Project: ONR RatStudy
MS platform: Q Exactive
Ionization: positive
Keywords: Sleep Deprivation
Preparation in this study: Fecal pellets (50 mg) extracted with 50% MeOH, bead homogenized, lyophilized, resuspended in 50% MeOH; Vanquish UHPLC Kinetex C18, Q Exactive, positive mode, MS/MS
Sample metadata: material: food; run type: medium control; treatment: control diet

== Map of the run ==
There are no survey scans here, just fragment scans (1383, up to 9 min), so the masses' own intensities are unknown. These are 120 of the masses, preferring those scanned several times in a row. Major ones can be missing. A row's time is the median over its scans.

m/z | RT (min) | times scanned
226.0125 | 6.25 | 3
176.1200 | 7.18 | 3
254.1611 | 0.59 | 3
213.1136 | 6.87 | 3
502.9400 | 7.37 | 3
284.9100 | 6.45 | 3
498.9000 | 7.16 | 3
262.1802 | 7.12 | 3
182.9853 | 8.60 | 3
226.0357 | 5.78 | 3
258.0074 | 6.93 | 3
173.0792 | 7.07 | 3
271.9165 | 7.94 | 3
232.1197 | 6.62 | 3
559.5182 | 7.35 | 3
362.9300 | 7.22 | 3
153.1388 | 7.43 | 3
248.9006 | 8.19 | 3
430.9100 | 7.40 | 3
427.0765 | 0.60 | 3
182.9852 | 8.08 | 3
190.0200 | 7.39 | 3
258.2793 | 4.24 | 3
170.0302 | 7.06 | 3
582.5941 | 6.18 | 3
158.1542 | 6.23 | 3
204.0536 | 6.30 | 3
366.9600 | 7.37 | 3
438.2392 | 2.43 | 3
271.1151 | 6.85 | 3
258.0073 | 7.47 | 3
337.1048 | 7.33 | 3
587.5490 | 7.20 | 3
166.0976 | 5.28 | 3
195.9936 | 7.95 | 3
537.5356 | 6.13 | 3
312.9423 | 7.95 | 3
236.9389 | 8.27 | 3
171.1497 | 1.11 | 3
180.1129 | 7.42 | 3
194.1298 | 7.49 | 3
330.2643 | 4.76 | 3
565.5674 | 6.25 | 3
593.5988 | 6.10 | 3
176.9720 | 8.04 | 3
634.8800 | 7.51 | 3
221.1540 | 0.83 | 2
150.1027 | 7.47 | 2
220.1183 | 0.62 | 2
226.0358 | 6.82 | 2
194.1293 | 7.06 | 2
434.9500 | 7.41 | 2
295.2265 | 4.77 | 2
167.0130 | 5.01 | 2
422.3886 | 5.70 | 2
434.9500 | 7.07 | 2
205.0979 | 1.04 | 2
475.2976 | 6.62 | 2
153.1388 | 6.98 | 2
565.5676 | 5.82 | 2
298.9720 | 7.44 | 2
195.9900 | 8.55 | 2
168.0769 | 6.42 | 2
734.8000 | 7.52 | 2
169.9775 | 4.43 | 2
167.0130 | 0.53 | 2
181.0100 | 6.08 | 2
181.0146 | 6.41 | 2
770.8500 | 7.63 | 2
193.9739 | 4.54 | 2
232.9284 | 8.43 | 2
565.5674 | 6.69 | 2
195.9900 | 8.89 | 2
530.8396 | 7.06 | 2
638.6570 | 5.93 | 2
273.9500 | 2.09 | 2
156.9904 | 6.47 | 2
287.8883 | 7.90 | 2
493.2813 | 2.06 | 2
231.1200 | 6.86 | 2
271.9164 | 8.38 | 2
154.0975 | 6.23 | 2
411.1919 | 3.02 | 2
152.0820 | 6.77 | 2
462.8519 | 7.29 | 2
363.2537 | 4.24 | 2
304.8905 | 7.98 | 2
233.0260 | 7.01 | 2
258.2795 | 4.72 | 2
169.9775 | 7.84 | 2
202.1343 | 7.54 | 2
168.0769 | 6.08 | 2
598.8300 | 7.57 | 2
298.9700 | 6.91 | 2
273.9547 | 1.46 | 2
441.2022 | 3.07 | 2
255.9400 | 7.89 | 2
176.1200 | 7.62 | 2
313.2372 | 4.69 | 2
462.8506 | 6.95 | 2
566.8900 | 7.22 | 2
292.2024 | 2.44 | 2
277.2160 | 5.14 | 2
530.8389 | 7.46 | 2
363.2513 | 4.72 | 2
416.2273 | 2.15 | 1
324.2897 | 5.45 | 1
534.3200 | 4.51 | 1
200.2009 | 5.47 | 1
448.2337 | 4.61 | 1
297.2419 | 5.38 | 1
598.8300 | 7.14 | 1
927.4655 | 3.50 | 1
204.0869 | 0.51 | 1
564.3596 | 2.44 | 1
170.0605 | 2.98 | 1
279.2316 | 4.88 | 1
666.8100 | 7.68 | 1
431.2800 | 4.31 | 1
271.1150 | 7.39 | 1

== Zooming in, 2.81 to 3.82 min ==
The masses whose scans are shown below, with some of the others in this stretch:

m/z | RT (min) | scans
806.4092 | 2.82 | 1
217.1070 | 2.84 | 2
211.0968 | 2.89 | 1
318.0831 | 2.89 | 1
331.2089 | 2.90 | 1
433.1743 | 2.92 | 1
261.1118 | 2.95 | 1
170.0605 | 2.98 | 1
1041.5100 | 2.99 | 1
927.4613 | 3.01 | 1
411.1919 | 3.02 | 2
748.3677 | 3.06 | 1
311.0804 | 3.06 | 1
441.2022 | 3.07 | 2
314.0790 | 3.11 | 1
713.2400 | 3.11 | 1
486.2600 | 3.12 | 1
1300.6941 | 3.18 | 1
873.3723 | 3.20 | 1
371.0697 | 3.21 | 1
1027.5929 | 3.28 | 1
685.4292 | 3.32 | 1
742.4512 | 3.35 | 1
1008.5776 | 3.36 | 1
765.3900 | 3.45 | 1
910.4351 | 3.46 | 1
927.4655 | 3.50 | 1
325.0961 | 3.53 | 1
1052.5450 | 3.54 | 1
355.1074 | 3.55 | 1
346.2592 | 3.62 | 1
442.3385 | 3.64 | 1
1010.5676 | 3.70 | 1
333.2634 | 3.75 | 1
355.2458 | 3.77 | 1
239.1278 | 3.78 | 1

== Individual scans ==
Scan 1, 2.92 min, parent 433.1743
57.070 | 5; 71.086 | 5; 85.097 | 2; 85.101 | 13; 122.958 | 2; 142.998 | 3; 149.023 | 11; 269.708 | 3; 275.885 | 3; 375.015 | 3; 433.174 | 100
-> Ion formula probably C25H25N2O5+. This scan alone may not settle the call.
Peak formulas, by exact mass: 433.174 C25H25N2O5+ precursor | 149.023 C8H5O3+ | 142.998 C5H3O5+ | 85.101 C6H13+ | 71.086 C5H11+ | 57.070 C4H9+

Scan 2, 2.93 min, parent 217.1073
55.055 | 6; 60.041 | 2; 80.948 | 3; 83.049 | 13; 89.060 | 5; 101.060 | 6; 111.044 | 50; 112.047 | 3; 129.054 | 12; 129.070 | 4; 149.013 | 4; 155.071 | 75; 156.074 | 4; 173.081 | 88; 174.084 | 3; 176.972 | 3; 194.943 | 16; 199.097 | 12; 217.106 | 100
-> The ion is C10H17O5+.
Peak formulas, by exact mass: 217.106 C10H17O5+ precursor | 199.097 C10H15O4+ (H2O lost) | 173.081 C8H13O4+ (C2H4O lost) | 155.071 C8H11O3+ (C2H6O2 lost) | 129.054 C6H9O3+ (C4H8O2 lost) | 111.044 C6H7O2+ | 101.060 C5H9O2+ | 89.060 C4H9O2+ | 83.049 C5H7O+ | 55.055 C4H7+

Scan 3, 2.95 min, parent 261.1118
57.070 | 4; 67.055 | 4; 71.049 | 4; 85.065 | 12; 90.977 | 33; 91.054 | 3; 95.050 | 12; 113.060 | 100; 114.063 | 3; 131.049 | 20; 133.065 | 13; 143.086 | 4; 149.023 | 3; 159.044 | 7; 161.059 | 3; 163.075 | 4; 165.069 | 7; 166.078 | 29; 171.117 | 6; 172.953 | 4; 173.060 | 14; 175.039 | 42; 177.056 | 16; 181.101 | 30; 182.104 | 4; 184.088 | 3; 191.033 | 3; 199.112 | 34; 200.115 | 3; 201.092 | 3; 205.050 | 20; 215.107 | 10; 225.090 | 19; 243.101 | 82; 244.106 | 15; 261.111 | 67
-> The ion is C15H17O4+.
Peak formulas, by exact mass: 261.111 C15H17O4+ precursor | 243.101 C15H15O3+ (H2O lost) | 225.090 C15H13O2+ (2 H2O lost) | 215.107 C14H15O2+ (CH2O2 lost) | 205.050 C11H9O4+ (C4H8 lost) | 199.112 C14H15O+ (CH2O3 lost) | 181.101 C14H13+ (CH4O4 lost) | 177.056 C10H9O3+ (C5H8O lost) | 175.039 C10H7O3+ (C5H10O lost) | 173.060 C11H9O2+ (C4H8O2 lost) | 171.117 C13H15+ (C2H2O4 lost) | 166.078 C13H10+• | 165.069 C13H9+ | 159.044 C10H7O2+ | 143.086 C11H11+ | 133.065 C9H9O+ | 131.049 C9H7O+ | 113.060 C6H9O2+ | 95.050 C6H7O+ | 85.065 C5H9O+ | 57.070 C4H9+

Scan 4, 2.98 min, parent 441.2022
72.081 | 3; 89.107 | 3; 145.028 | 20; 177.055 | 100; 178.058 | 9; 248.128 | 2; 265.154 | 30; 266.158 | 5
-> Diferuloyl putrescine, C24H28N2O6, [M+H]+, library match (level 2). SMILES COc1cc(C=CC(=O)NCCCCNC(=O)C=Cc2ccc(O)c(OC)c2)ccc1O. Class: Benzenoids / Phenols.
Peak formulas, by exact mass: 265.154 C14H21N2O3+ (*NCCCCNC(=O)C=Cc1ccc(O)c(OC)c1) | 248.128 C14H18NO3+ (*CCCCNC(=O)C=Cc1ccc(O)c(OC)c1) | 177.055 C10H9O3+ feruloyl acylium | 145.028 C9H5O2+

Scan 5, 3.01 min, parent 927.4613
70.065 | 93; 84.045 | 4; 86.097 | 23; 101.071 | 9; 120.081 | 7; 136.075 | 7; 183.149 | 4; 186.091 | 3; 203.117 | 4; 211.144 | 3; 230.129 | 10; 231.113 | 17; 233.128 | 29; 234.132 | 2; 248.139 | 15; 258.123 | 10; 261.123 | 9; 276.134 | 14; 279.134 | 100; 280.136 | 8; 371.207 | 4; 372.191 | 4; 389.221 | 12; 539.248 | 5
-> Ion C48H63N8O11+, likely [M+H]+ of C48H62N8O11; structure open.
Peak formulas, by exact mass: 279.134 C14H19N2O4+ | 276.134 C14H18N3O3+ | 261.123 C14H17N2O3+ | 248.139 C13H18N3O2+ | 233.128 C13H17N2O2+ | 231.113 C13H15N2O2+ | 230.129 C13H16N3O+ | 136.075 C8H10NO+ | 120.081 C8H10N+ | 101.071 C4H9N2O+ | 86.097 C5H12N+ | 84.045 C4H6NO+ | 70.065 C4H8N+

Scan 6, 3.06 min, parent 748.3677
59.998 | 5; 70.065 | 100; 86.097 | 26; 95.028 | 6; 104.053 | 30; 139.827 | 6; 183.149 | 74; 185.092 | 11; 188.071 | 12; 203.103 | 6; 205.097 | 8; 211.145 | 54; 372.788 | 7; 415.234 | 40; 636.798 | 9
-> Tentatively CSCCC(NC(=O)C(NC(=O)C(N)C(C)O)C(C)O)C(=O)N1CCCC1C(=O)NC(CC(C)C)C(=O)NC(Cc1c[nH]c2ccccc12)C(=O)O or a related isomer (C35H53N7O9S, [M+H]+). Likely class: Carboxylic acids and derivatives.
Possible structures for C35H53N7O9S [M+H]+ (probability): CSCCC(NC(=O)C(NC(=O)C(N)C(C)O)C(C)O)C(=O)N1CCCC1C(=O)NC(CC(C)C)C(=O)NC(Cc1c[nH]c2ccccc12)C(=O)O: 0.33 | not listed: 0.67
Peak formulas, by exact mass: 211.145 C11H19N2O2+ | 205.097 C11H13N2O2+ | 203.103 C8H15N2O4+ | 185.092 C8H13N2O3+ | 183.149 C10H19N2O+ | 104.053 C4H10NS+ | 86.097 C5H12N+ | 70.065 C4H8N+

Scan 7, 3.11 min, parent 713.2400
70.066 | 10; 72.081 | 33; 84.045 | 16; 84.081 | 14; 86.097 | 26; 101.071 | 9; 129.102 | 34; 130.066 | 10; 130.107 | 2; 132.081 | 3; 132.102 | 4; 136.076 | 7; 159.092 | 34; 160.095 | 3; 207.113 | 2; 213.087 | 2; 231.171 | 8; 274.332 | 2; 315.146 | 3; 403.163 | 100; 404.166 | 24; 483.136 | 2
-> Low-mass fragments fit 159.092 C10H11N2+, 136.076 C8H10NO+, 130.066 C9H8N+, 101.071 C4H9N2O+, 86.097 C5H12N+, 84.081 C5H10N+, 84.045 C4H6NO+, 72.081 C4H10N+, 70.066 C4H8N+. Possible markers: 159.092 (tryptophan immonium), 86.097 (leucine or isoleucine immonium), 84.045 (glutamate or glutamine fragment). Candidate ion formulas, none certain: C31H41N2O17+, score 0.14.

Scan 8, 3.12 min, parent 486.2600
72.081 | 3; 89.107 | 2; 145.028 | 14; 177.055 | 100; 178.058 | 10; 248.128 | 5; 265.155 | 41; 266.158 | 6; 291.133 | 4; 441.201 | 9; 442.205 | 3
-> Candidate ion formulas, none certain: C26H36N3O6+, score 0.16.

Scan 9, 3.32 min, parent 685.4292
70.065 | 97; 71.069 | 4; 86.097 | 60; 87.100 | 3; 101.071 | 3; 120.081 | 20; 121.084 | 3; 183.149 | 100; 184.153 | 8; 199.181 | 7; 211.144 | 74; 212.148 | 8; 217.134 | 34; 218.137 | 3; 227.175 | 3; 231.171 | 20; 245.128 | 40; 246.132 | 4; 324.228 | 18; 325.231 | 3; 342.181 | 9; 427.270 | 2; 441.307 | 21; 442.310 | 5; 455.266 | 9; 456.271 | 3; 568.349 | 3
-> Ion C36H57N6O7+, likely [M+H]+ of C36H56N6O7; structure open. Likely class: Polypeptides.
Peak formulas, by exact mass: 455.266 C25H35N4O4+ | 441.307 C22H41N4O5+ | 342.181 C19H24N3O3+ | 324.228 C17H30N3O3+ | 245.128 C14H17N2O2+ | 231.171 C11H23N2O3+ | 217.134 C13H17N2O+ | 211.144 C11H19N2O2+ | 199.181 C11H23N2O+ | 183.149 C10H19N2O+ | 120.081 C8H10N+ | 86.097 C5H12N+ | 70.065 C4H8N+

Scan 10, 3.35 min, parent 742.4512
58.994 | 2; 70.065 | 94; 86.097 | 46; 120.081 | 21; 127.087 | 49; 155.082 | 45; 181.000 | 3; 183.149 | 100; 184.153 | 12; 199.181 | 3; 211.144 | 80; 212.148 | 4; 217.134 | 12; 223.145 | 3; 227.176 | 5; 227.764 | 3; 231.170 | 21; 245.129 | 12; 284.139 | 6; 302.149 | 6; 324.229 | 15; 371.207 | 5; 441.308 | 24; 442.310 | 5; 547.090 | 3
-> Ion C38H60N7O8+, likely [M+H]+ of C38H59N7O8; structure open. Likely class: Polypeptides.
Possible structures for C38H59N7O8 [M+H]+ (probability): CCC(C)C(NC(=O)C(NC(=O)C1CCCN1C(=O)C(Cc1ccccc1)NC(=O)C1CCCN1C(=O)CN)C(C)CC)C(=O)NC(C(=O)O)C(C)C: 0.48 | CCC(C)C(NC(=O)C1CCCN1C(=O)C(Cc1ccccc1)NC(=O)C1CCCN1C(=O)CN)C(=O)NC(CC(C)C)C(=O)NC(C(=O)O)C(C)C: 0.12 | not listed: 0.40
Peak formulas, by exact mass: 441.308 C22H41N4O5+ | 324.229 C17H30N3O3+ | 284.139 C16H18N3O2+ | 245.129 C14H17N2O2+ | 231.170 C11H23N2O3+ | 227.176 C12H23N2O2+ | 217.134 C13H17N2O+ | 211.144 C11H19N2O2+ | 183.149 C10H19N2O+ | 155.082 C7H11N2O2+ | 127.087 C6H11N2O+ | 120.081 C8H10N+ | 86.097 C5H12N+ | 70.065 C4H8N+

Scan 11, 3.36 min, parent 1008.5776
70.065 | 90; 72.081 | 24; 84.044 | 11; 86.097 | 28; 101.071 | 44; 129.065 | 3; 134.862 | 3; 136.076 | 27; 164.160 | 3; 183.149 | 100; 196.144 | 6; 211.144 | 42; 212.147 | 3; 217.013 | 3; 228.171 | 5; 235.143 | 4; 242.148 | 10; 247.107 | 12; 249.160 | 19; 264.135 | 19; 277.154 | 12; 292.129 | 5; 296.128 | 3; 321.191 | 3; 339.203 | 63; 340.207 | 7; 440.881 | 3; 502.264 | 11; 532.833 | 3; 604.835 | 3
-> Low-mass fragments fit 101.071 C4H9N2O+, 86.097 C5H12N+, 84.044 C4H6NO+, 72.081 C4H10N+, 70.065 C4H8N+. Possible markers: 86.097 (leucine or isoleucine immonium), 70.065 (proline immonium).

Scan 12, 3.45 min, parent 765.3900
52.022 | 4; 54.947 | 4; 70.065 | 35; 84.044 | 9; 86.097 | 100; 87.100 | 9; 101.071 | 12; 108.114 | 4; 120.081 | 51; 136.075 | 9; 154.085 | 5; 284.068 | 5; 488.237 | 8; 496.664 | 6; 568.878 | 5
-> Low-mass fragments fit 120.081 C8H10N+, 101.071 C4H9N2O+, 86.097 C5H12N+, 84.044 C4H6NO+, 70.065 C4H8N+. Possible markers: 120.081 (phenylalanine immonium), 86.097 (leucine or isoleucine immonium), 70.065 (proline immonium).

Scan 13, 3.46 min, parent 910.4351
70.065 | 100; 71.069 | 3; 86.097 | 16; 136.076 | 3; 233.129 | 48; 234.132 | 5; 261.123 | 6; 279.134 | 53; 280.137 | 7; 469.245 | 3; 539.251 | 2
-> The ion is C48H60N7O11+. This ion alone may not settle the call.
Peak formulas, by exact mass: 279.134 C14H19N2O4+ | 261.123 C14H17N2O3+ | 233.129 C13H17N2O2+ | 86.097 C5H12N+ | 70.065 C4H8N+

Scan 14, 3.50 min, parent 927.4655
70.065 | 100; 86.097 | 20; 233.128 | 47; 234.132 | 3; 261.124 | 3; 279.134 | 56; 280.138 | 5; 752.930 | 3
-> The ion is C48H63N8O11+.
Peak formulas, by exact mass: 233.128 C13H17N2O2+ | 86.097 C5H12N+ | 70.065 C4H8N+

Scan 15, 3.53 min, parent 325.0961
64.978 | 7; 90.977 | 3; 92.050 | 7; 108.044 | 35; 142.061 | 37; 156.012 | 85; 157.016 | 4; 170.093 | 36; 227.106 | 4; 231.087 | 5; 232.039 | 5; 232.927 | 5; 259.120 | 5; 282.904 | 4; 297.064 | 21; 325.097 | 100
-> Ion C13H17N4O4S+, likely [M+H]+ of C13H16N4O4S; structure open. Likely class: Benzene and substituted derivatives.
Possible structures for C13H16N4O4S [M+H]+ (probability): CCOc1nc(NS(=O)(=O)c2ccc(N)cc2)cc(OC)n1 (in silico): 0.09 | CCOc1cc(NS(=O)(=O)c2ccc(N)cc2)nc(OC)n1 (in silico): 0.05 | CCOc1cc(OC)nc(NS(=O)(=O)c2ccc(N)cc2)n1 (in silico): 0.03 | not listed: 0.83
Peak formulas, by exact mass: 325.097 C13H17N4O4S+ precursor | 297.064 C11H13N4O4S+ (C2H4 lost) | 259.120 C13H15N4O2+ (H2O2S lost) | 232.039 C7H10N3O4S+ (C6H7N lost) | 231.087 C11H11N4O2+ (C2H6O2S lost) | 170.093 C7H12N3O2+ | 156.012 C6H6NO2S+ | 142.061 C5H8N3O2+ | 108.044 C6H6NO+ | 92.050 C6H6N+

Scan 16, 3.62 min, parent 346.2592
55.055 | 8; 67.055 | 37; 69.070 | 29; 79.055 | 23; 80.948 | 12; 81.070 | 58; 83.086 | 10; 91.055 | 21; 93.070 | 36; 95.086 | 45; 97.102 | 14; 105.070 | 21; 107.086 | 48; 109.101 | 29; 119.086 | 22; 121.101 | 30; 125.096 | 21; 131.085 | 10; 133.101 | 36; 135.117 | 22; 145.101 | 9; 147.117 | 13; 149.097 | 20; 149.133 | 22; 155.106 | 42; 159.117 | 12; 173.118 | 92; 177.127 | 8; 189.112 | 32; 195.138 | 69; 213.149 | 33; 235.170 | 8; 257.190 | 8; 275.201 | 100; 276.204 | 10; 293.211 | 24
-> Ion C18H36NO5+, likely [M+NH4]+ of C18H32O5; structure open. Likely class: Fatty Acyls.
Peak formulas, by exact mass: 293.211 C18H29O3+ (2 H2O + NH3 lost) | 275.201 C18H27O2+ | 257.190 C18H25O+ | 235.170 C15H23O2+ | 213.149 C12H21O3+ | 189.112 C9H17O4+ | 177.127 C12H17O+ | 173.118 C9H17O3+ | 159.117 C12H15+ | 155.106 C9H15O2+ | 149.133 C11H17+ | 149.097 C10H13O+ | 147.117 C11H15+ | 145.101 C11H13+ | 135.117 C10H15+ | 133.101 C10H13+ | 131.085 C10H11+ | 125.096 C8H13O+ | 121.101 C9H13+ | 119.086 C9H11+ | 109.101 C8H13+ | 107.086 C8H11+ | 105.070 C8H9+ | 97.102 C7H13+ | 95.086 C7H11+ | 93.070 C7H9+ | 91.055 C7H7+ | 83.086 C6H11+ | 81.070 C6H9+ | 79.055 C6H7+ | 69.070 C5H9+ | 67.055 C5H7+ | 55.055 C4H7+

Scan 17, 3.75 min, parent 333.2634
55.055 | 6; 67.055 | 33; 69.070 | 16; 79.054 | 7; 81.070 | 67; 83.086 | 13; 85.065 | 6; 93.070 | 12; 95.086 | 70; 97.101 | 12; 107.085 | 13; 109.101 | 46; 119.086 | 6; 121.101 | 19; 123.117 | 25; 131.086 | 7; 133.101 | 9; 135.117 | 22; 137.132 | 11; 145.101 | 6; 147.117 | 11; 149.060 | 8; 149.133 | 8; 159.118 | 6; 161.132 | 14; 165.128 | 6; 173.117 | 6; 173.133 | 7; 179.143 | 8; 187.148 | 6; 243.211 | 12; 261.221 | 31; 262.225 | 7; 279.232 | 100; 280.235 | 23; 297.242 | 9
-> Ion C18H37O5+, likely [M+H]+ of C18H36O5; structure open. Likely class: Fatty Acyls.
Possible structures for C18H36O5 [M+H]+ (probability): CCCCCC(O)C(O)CC(O)CCCCCCCCC(=O)O (in silico): 0.05 | 9,10,13-trihydroxystearic acid, CCCCCC(O)CCC(O)C(O)CCCCCCCC(=O)O: 0.04 | 9,12,13-trihydroxyoctadecanoic acid, CCCCCC(O)C(O)CCC(O)CCCCCCCC(=O)O (in silico): 0.03 | not listed: 0.88
Peak formulas, by exact mass: 297.242 C18H33O3+ (2 H2O lost) | 279.232 C18H31O2+ (3 H2O lost) | 261.221 C18H29O+ | 243.211 C18H27+ | 179.143 C12H19O+ | 173.133 C13H17+ | 173.117 C9H17O3+ | 165.128 C11H17O+ | 161.132 C12H17+ | 159.118 C12H15+ | 149.133 C11H17+ | 147.117 C11H15+ | 145.101 C11H13+ | 137.132 C10H17+ | 135.117 C10H15+ | 133.101 C10H13+ | 131.086 C10H11+ | 123.117 C9H15+ | 121.101 C9H13+ | 119.086 C9H11+ | 109.101 C8H13+ | 107.085 C8H11+ | 97.101 C7H13+ | 95.086 C7H11+ | 93.070 C7H9+ | 85.065 C5H9O+ | 83.086 C6H11+ | 81.070 C6H9+ | 79.054 C6H7+ | 69.070 C5H9+ | 67.055 C5H7+ | 55.055 C4H7+

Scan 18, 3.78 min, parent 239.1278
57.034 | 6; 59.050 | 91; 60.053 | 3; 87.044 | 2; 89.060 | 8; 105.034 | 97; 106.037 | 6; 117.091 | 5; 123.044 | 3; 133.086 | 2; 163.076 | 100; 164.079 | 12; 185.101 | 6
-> Ion C13H19O4+, likely [M+H]+ of C13H18O4; structure open.
Possible structures for C13H18O4 [M+H]+ (probability): 2-[2-(2-methoxyethoxy)ethoxy]-1-phenylethanone, COCCOCCOCC(=O)c1ccccc1: 0.14 | 1-(2-hydroxypropoxy)propan-2-yl benzoate, CC(O)COCC(C)OC(=O)c1ccccc1: 0.09 | not listed: 0.77
Peak formulas, by exact mass: 163.076 C10H11O2+ (C3H8O2 lost) | 117.091 C6H13O2+ | 105.034 C7H5O+ | 89.060 C4H9O2+ | 59.050 C3H7O+ | 57.034 C3H5O+

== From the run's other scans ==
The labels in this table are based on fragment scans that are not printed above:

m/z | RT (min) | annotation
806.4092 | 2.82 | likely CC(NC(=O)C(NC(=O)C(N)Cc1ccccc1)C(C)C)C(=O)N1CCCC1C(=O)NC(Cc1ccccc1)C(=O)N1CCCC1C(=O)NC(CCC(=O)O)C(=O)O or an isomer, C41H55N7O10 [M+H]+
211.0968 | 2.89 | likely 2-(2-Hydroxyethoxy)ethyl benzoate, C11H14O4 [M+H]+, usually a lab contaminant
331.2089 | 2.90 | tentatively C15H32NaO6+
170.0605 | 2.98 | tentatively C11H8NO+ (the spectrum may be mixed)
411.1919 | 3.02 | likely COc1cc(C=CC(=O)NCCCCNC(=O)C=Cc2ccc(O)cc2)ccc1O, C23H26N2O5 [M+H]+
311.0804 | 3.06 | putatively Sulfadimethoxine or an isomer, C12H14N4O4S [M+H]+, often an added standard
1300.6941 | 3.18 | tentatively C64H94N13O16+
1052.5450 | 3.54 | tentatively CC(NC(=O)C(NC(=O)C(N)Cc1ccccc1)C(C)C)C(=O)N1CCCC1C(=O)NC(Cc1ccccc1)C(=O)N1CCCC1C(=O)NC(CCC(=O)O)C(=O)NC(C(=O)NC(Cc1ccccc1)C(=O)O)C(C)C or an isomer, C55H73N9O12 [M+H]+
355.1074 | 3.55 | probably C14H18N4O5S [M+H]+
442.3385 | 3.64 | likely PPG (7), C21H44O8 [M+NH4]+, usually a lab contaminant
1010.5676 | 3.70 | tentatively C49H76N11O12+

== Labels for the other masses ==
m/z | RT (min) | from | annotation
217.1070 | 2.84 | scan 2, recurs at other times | C10H17O5+ (perhaps background, or a peak's tail)
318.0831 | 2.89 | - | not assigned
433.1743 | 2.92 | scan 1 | tentatively C25H25N2O5+
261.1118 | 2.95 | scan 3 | C15H17O4+
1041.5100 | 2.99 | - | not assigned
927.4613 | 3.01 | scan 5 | probably C48H62N8O11 [M+H]+
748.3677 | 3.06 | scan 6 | tentatively CSCCC(NC(=O)C(NC(=O)C(N)C(C)O)C(C)O)C(=O)N1CCCC1C(=O)NC(CC(C)C)C(=O)NC(Cc1c[nH]c2ccccc12)C(=O)O or an isomer, C35H53N7O9S [M+H]+
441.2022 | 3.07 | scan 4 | putatively Diferuloyl putrescine, C24H28N2O6 [M+H]+
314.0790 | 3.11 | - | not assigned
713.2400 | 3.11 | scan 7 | not assigned
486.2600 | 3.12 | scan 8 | not assigned
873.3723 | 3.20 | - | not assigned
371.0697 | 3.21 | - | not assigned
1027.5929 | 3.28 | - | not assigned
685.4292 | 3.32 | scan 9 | probably C36H56N6O7 [M+H]+
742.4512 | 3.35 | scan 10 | probably C38H59N7O8 [M+H]+
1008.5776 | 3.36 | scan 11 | not assigned
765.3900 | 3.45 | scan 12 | not assigned
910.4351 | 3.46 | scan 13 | probably C48H60N7O11+
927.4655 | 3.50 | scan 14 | C48H63N8O11+
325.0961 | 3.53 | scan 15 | probably C13H16N4O4S [M+H]+
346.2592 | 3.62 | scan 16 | probably C18H32O5 [M+NH4]+
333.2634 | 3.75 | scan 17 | probably C18H36O5 [M+H]+
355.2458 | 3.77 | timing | probably [M+Na]+ of the molecule that gives 333.2634 (C18H36O5)
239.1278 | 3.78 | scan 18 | probably C13H18O4 [M+H]+

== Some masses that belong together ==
- At 3.75 min, 2 masses probably come from one molecule, C18H36O5: 333.2634 [M+H]+ and 355.2458 [M+Na]+.